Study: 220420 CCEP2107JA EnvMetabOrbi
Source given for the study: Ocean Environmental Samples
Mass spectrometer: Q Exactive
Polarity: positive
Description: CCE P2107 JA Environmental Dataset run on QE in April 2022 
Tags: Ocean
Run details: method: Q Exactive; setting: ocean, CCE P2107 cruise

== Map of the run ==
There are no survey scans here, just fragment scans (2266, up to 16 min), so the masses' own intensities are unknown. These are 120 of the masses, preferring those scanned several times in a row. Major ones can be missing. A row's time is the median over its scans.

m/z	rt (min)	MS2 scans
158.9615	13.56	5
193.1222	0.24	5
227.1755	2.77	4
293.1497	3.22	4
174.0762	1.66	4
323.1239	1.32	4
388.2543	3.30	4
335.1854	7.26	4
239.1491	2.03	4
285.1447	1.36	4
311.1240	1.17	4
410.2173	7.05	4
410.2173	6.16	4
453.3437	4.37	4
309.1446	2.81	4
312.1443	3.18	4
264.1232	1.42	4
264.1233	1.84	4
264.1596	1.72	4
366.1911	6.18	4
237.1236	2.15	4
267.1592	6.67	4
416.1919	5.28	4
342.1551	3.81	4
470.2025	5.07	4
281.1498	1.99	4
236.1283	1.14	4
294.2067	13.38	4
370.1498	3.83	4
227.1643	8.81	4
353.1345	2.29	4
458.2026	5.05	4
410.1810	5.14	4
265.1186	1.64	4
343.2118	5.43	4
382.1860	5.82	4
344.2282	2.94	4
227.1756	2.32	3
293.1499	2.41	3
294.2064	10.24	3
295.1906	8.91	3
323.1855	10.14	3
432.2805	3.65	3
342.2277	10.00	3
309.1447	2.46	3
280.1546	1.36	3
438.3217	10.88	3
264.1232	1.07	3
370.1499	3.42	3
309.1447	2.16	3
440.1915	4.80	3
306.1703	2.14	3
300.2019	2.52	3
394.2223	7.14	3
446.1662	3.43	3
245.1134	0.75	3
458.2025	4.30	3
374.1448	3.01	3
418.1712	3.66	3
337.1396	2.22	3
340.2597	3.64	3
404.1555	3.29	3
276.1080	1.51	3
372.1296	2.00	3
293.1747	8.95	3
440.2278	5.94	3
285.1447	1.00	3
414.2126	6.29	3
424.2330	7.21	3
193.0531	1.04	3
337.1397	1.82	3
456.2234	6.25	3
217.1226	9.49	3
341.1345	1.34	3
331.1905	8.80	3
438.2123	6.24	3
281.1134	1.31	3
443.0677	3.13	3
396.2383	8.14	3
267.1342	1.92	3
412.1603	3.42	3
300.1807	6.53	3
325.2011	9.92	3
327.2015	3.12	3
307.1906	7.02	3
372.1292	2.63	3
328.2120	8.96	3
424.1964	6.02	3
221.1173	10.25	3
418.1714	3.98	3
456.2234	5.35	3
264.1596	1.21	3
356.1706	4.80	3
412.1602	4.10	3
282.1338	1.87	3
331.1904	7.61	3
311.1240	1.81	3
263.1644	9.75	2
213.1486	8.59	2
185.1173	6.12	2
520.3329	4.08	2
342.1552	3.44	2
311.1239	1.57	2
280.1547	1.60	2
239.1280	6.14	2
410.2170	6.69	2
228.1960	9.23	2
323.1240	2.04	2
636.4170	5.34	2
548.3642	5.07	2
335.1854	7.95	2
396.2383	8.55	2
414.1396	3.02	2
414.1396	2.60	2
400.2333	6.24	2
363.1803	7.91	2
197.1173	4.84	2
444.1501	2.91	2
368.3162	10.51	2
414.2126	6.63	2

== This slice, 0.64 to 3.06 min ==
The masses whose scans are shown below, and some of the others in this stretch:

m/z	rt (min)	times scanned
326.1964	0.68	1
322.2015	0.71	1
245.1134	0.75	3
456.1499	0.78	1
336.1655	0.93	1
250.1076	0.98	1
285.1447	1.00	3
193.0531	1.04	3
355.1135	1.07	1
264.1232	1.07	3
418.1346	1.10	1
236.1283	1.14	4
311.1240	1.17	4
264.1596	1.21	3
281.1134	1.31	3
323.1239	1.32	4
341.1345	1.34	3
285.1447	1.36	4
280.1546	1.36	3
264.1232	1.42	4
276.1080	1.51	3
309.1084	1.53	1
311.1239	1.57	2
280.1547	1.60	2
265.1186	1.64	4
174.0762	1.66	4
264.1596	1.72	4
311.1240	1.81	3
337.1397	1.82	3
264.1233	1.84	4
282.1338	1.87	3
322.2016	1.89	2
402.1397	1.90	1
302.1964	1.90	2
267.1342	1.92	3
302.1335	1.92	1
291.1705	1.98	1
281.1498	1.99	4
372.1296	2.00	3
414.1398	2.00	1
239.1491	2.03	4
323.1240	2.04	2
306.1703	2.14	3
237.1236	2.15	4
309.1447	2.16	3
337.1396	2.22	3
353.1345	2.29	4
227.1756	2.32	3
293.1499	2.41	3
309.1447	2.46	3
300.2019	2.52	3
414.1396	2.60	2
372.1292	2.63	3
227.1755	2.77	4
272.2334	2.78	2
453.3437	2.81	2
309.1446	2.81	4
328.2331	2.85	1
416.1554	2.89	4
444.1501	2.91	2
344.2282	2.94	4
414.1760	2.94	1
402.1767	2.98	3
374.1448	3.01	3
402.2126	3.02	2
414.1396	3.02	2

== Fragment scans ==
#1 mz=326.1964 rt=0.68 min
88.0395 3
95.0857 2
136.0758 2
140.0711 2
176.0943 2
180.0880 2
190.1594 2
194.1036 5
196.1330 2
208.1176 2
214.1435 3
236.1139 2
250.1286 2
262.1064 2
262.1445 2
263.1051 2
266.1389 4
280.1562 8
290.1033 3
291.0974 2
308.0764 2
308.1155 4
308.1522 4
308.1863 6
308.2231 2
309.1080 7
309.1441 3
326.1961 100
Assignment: Ion formula probably C17H28NO5+.

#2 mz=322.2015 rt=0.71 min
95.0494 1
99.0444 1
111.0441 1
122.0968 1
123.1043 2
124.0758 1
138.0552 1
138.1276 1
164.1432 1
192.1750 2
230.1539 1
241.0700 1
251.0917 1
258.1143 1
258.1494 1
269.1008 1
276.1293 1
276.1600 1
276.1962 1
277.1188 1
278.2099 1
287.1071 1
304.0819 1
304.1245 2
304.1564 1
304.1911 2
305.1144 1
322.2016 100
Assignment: Composition C18H28NO4+; not identified further. This scan alone may not settle the call. (p = 0.94)

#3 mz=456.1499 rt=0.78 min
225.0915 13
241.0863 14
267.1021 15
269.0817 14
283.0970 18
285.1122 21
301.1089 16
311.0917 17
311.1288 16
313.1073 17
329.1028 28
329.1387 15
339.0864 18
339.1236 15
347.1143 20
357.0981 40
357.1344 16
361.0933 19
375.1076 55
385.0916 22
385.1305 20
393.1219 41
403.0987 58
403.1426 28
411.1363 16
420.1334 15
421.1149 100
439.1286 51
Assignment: Ion formula probably C20H26NO11+.

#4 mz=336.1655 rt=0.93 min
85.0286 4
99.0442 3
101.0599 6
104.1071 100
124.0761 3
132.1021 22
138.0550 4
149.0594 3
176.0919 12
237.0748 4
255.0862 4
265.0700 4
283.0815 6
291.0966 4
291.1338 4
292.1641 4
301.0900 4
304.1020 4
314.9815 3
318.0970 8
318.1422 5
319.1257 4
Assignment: Ranked ion formulas (unconfirmed): C14H26NO8+, score 0.64. If C14H26NO8+: peaks explained: 176.0919 C7H14NO4+, 101.0599 C5H9O2+.

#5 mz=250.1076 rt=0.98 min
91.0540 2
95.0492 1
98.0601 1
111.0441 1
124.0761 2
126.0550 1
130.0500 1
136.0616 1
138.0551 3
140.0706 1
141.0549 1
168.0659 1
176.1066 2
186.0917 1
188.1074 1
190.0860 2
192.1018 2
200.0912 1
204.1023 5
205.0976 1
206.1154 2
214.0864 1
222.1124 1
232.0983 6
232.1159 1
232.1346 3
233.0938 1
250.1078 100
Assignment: Composition C13H16NO4+; not identified further. (p = 0.92)

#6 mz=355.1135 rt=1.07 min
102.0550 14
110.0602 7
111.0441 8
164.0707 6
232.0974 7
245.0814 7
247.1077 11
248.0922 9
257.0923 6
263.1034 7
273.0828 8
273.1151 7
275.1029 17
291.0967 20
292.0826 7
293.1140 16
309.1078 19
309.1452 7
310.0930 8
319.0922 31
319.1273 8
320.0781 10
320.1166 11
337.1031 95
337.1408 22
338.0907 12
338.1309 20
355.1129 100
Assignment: Likely formula C15H18N2O8 ([M+H]+, ion C15H19N2O8+). (p = 0.86)

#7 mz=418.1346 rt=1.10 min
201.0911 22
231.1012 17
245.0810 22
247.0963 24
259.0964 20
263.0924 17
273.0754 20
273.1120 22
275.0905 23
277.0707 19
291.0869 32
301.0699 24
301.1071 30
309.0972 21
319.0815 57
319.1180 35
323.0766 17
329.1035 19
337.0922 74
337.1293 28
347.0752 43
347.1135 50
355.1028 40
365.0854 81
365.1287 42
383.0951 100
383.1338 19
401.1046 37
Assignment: Ion formula probably C17H24NO11+.

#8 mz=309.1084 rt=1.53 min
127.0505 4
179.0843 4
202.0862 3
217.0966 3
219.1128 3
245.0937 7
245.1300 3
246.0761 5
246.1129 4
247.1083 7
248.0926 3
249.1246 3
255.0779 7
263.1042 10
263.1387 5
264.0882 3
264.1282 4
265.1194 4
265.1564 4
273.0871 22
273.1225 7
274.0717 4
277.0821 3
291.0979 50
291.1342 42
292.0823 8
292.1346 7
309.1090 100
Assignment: Assigned ions: 292.0823 C14H14NO6+, 291.0979 C14H15N2O5+, 273.0871 C14H13N2O4+. Likely formula C14H16N2O6 ([M+H]+, ion C14H17N2O6+). (p = 0.86)

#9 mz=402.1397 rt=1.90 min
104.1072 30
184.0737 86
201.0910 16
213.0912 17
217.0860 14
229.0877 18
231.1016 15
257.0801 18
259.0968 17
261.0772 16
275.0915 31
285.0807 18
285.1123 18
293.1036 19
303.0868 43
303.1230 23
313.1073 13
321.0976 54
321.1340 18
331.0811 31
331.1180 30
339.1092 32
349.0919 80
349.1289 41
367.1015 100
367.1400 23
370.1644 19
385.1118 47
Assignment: Fragments with one fitting formula: 104.1072 C5H14NO+. Possible markers: 104.1072 (choline).

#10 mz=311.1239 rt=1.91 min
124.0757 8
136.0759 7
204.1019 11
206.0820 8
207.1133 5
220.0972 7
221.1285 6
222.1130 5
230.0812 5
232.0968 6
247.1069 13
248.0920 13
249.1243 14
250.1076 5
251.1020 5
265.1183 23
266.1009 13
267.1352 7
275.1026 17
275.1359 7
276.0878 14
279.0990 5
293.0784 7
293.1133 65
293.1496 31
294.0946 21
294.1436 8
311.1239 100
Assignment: Assigned product ions: 293.1133 C14H17N2O5+, 265.1183 C13H17N2O4+. Likely formula C14H18N2O6 ([M+H]+, ion C14H19N2O6+). (p = 0.87)

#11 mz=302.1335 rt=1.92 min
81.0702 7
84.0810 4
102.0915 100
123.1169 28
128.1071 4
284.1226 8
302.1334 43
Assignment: Fragments with one fitting formula: 123.1169 C9H15+, 102.0915 C5H12NO+, 81.0702 C6H9+.

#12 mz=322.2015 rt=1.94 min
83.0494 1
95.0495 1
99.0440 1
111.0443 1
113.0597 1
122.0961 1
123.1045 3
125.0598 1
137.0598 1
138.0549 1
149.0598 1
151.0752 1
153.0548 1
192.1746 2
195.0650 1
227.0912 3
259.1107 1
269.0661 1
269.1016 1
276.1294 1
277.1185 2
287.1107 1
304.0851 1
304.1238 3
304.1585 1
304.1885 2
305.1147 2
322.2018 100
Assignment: Composition C18H28NO4+; not identified further. (p = 0.91)

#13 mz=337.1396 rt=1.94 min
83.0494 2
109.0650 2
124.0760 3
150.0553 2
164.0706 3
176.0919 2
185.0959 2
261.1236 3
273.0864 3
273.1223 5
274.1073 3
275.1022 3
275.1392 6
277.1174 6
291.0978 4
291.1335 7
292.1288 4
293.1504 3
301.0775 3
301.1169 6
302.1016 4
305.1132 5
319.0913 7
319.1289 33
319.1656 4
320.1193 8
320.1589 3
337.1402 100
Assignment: Likely formula C16H20N2O6 ([M+H]+, ion C16H21N2O6+). (p = 0.76)

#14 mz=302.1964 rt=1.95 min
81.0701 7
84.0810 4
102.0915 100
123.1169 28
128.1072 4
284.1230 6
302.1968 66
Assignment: Fragment formulas: 123.1169 C9H15+, 102.0915 C5H12NO+, 84.0810 C5H10N+, 81.0701 C6H9+. Tentatively CC1(C)CC(OC(=O)CCC(=O)O)CC(C)(C)N1CCO (C15H27NO5, [M+H]+). (p = 0.65).
Structure candidates for C15H27NO5 [M+H]+, most likely first:
- 0.65 CC1(C)CC(OC(=O)CCC(=O)O)CC(C)(C)N1CCO
- 0.05 CC1(C)CC(O)CC(C)(C)N1CCOC(=O)CCC(=O)O
- 0.04 CCON1C(C)(C)CC(OC(=O)CCC(=O)O)CC1(C)C
- 0.03 CC(O)N1C(C)(C)CC(OC(=O)CCC(=O)O)CC1(C)C
- 0.23 other

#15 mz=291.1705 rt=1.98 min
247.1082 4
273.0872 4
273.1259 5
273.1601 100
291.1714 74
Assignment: Tentatively Procaterol, CCC(NC(C)C)C(O)c1ccc(O)c2nc(O)ccc12 or a related isomer (C16H22N2O3, [M+H]+). (p = 0.62).
Structure candidates for C16H22N2O3 [M+H]+, most likely first:
- 0.39 Procaterol, CCC(NC(C)C)C(O)c1ccc(O)c2nc(O)ccc12
- 0.03 CC1CC23NC4CCN2C(=O)CCC32C(CC(=O)C42)C1O (in silico)
- 0.58 other

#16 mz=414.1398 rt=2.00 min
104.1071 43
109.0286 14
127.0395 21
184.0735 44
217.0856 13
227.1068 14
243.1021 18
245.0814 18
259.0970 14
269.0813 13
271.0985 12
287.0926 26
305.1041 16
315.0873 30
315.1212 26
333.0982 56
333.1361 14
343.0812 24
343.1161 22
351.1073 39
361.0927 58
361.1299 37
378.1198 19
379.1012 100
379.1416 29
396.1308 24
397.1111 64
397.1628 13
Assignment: Neutral losses: 2 H2O to 378.1198. Fragments with one fitting formula: 127.0395 C6H7O3+, 109.0286 C6H5O2+, 104.1071 C5H14NO+. Possible markers: 104.1071 (choline).

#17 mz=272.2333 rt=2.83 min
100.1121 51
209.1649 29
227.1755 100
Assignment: Ranked ion formulas (unconfirmed): C14H30N3O2+, score 0.84. Top candidate: [M+H]+ of C14H29N3O2. If C14H30N3O2+: peaks explained: 227.1755 C12H23N2O2+, 209.1649 C12H21N2O+, 100.1121 C6H14N+. Neutral losses: C2H7N to 227.1755.

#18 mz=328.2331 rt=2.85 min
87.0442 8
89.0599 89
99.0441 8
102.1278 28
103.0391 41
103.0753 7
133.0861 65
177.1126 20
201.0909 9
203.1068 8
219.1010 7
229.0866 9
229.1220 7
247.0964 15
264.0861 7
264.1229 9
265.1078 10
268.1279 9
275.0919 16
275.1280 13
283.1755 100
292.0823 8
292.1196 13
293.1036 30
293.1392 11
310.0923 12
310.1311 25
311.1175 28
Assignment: Composition C14H34NO7+; not identified further. (p = 0.93) Class: Organooxygen compounds. This scan alone may not settle the call.

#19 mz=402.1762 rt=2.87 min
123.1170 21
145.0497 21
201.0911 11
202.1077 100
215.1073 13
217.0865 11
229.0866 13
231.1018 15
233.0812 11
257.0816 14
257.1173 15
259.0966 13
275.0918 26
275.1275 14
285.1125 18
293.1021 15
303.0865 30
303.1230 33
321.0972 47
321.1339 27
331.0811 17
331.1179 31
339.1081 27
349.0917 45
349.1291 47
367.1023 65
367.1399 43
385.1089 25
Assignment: Composition C18H28NO9+; not identified further. This scan alone may not settle the call. (p = 0.97)

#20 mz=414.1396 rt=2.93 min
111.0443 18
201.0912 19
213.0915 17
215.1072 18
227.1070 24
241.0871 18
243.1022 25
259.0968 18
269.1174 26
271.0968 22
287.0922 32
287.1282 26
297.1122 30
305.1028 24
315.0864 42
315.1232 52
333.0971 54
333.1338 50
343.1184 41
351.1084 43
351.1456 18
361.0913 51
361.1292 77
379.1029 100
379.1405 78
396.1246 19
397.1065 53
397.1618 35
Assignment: Fragments: 379.1029 C18H19O9+, 361.0913 C18H17O8+, 351.1084 C17H19O8+, 333.0971 C17H17O7+, 315.0864 C17H15O6+, 287.0922 C16H15O5+. Likely formula C18H20O10 ([M+NH4]+, ion C18H24NO10+). (p = 0.89)

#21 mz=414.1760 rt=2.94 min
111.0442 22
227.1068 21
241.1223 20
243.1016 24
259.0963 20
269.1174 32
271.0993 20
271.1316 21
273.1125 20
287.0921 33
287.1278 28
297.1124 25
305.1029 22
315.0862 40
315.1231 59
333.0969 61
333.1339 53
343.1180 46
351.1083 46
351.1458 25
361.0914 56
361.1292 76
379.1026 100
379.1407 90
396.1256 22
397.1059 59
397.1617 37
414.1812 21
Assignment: Likely formula C19H24O9 ([M+NH4]+, ion C19H28NO9+). (p = 0.97)

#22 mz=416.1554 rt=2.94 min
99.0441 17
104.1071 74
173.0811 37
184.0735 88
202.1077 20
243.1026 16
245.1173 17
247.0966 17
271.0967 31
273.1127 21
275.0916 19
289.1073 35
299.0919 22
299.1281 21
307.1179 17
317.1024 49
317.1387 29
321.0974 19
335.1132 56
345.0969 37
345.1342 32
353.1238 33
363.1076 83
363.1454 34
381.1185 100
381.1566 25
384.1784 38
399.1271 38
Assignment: Ranked ion formulas (unconfirmed): C18H26NO10+, score 0.83. Neutral losses: H2O + NH3 to 381.1185. Fragments with one fitting formula: 173.0811 C8H13O4+, 104.1071 C5H14NO+, 99.0441 C5H7O2+. Possible markers: 104.1071 (choline).

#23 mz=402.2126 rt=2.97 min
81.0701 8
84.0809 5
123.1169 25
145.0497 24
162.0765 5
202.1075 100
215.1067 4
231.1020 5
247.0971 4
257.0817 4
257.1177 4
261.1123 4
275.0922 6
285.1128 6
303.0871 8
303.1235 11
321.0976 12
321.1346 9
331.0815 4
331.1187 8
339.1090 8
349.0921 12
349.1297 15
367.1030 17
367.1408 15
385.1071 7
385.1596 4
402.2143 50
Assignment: Ranked ion formulas (unconfirmed): C19H32NO8+, score 0.22. Fragments with one fitting formula: 145.0497 C6H9O4+, 123.1169 C9H15+, 81.0701 C6H9+.

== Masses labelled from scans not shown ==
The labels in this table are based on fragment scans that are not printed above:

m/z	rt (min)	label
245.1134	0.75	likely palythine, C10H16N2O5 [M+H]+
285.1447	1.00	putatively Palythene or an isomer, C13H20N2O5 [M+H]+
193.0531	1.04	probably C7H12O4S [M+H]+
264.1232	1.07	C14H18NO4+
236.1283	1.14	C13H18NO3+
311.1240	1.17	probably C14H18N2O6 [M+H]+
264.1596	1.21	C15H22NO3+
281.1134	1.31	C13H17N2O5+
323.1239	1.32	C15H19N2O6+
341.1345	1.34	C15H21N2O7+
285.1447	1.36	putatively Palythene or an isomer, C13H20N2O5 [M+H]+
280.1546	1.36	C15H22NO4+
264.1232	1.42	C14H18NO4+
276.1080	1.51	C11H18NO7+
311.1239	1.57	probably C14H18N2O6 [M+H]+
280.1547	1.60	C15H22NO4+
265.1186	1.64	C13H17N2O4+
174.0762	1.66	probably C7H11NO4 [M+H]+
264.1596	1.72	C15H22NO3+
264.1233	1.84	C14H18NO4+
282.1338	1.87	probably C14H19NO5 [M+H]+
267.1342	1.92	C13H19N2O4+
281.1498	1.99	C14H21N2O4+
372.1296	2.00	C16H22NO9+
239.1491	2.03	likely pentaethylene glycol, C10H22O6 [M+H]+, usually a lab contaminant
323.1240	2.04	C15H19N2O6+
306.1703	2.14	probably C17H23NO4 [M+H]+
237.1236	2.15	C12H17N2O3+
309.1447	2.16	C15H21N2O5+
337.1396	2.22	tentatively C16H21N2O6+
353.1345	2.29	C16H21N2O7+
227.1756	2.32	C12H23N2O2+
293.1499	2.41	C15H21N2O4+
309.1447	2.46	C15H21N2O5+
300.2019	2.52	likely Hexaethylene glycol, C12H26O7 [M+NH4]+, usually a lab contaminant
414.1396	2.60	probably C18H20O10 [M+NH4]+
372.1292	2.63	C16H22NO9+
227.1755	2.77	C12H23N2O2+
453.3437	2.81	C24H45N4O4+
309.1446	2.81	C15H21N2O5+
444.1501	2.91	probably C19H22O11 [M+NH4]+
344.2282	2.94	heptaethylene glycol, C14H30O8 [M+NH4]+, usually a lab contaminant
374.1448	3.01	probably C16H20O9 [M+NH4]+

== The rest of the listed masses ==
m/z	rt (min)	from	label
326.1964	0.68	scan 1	tentatively C17H28NO5+
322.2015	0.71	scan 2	probably C18H28NO4+
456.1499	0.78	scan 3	tentatively C20H26NO11+
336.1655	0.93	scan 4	not assigned
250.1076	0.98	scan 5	C13H16NO4+
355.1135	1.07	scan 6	probably C15H18N2O8 [M+H]+
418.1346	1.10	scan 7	tentatively C17H24NO11+
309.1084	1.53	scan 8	probably C14H16N2O6 [M+H]+
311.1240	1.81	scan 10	probably C14H18N2O6 [M+H]+
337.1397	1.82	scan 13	probably C16H20N2O6 [M+H]+
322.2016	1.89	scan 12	C18H28NO4+
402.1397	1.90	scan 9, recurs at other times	not assigned (perhaps background, or a peak's tail)
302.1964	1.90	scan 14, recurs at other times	tentatively CC1(C)CC(OC(=O)CCC(=O)O)CC(C)(C)N1CCO, C15H27NO5 [M+H]+, usually a lab contaminant (perhaps background, or a peak's tail)
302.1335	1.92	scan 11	not assigned
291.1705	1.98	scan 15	tentatively Procaterol or an isomer, C16H22N2O3 [M+H]+
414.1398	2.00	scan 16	not assigned
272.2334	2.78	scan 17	not assigned
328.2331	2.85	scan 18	probably C14H34NO7+
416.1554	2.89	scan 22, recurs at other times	not assigned (perhaps background, or a peak's tail)
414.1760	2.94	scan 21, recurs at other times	probably C19H24O9 [M+NH4]+ (perhaps background, or a peak's tail)
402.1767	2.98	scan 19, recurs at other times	probably C18H28NO9+ (perhaps background, or a peak's tail)
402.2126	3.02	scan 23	not assigned
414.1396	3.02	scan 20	probably C18H20O10 [M+NH4]+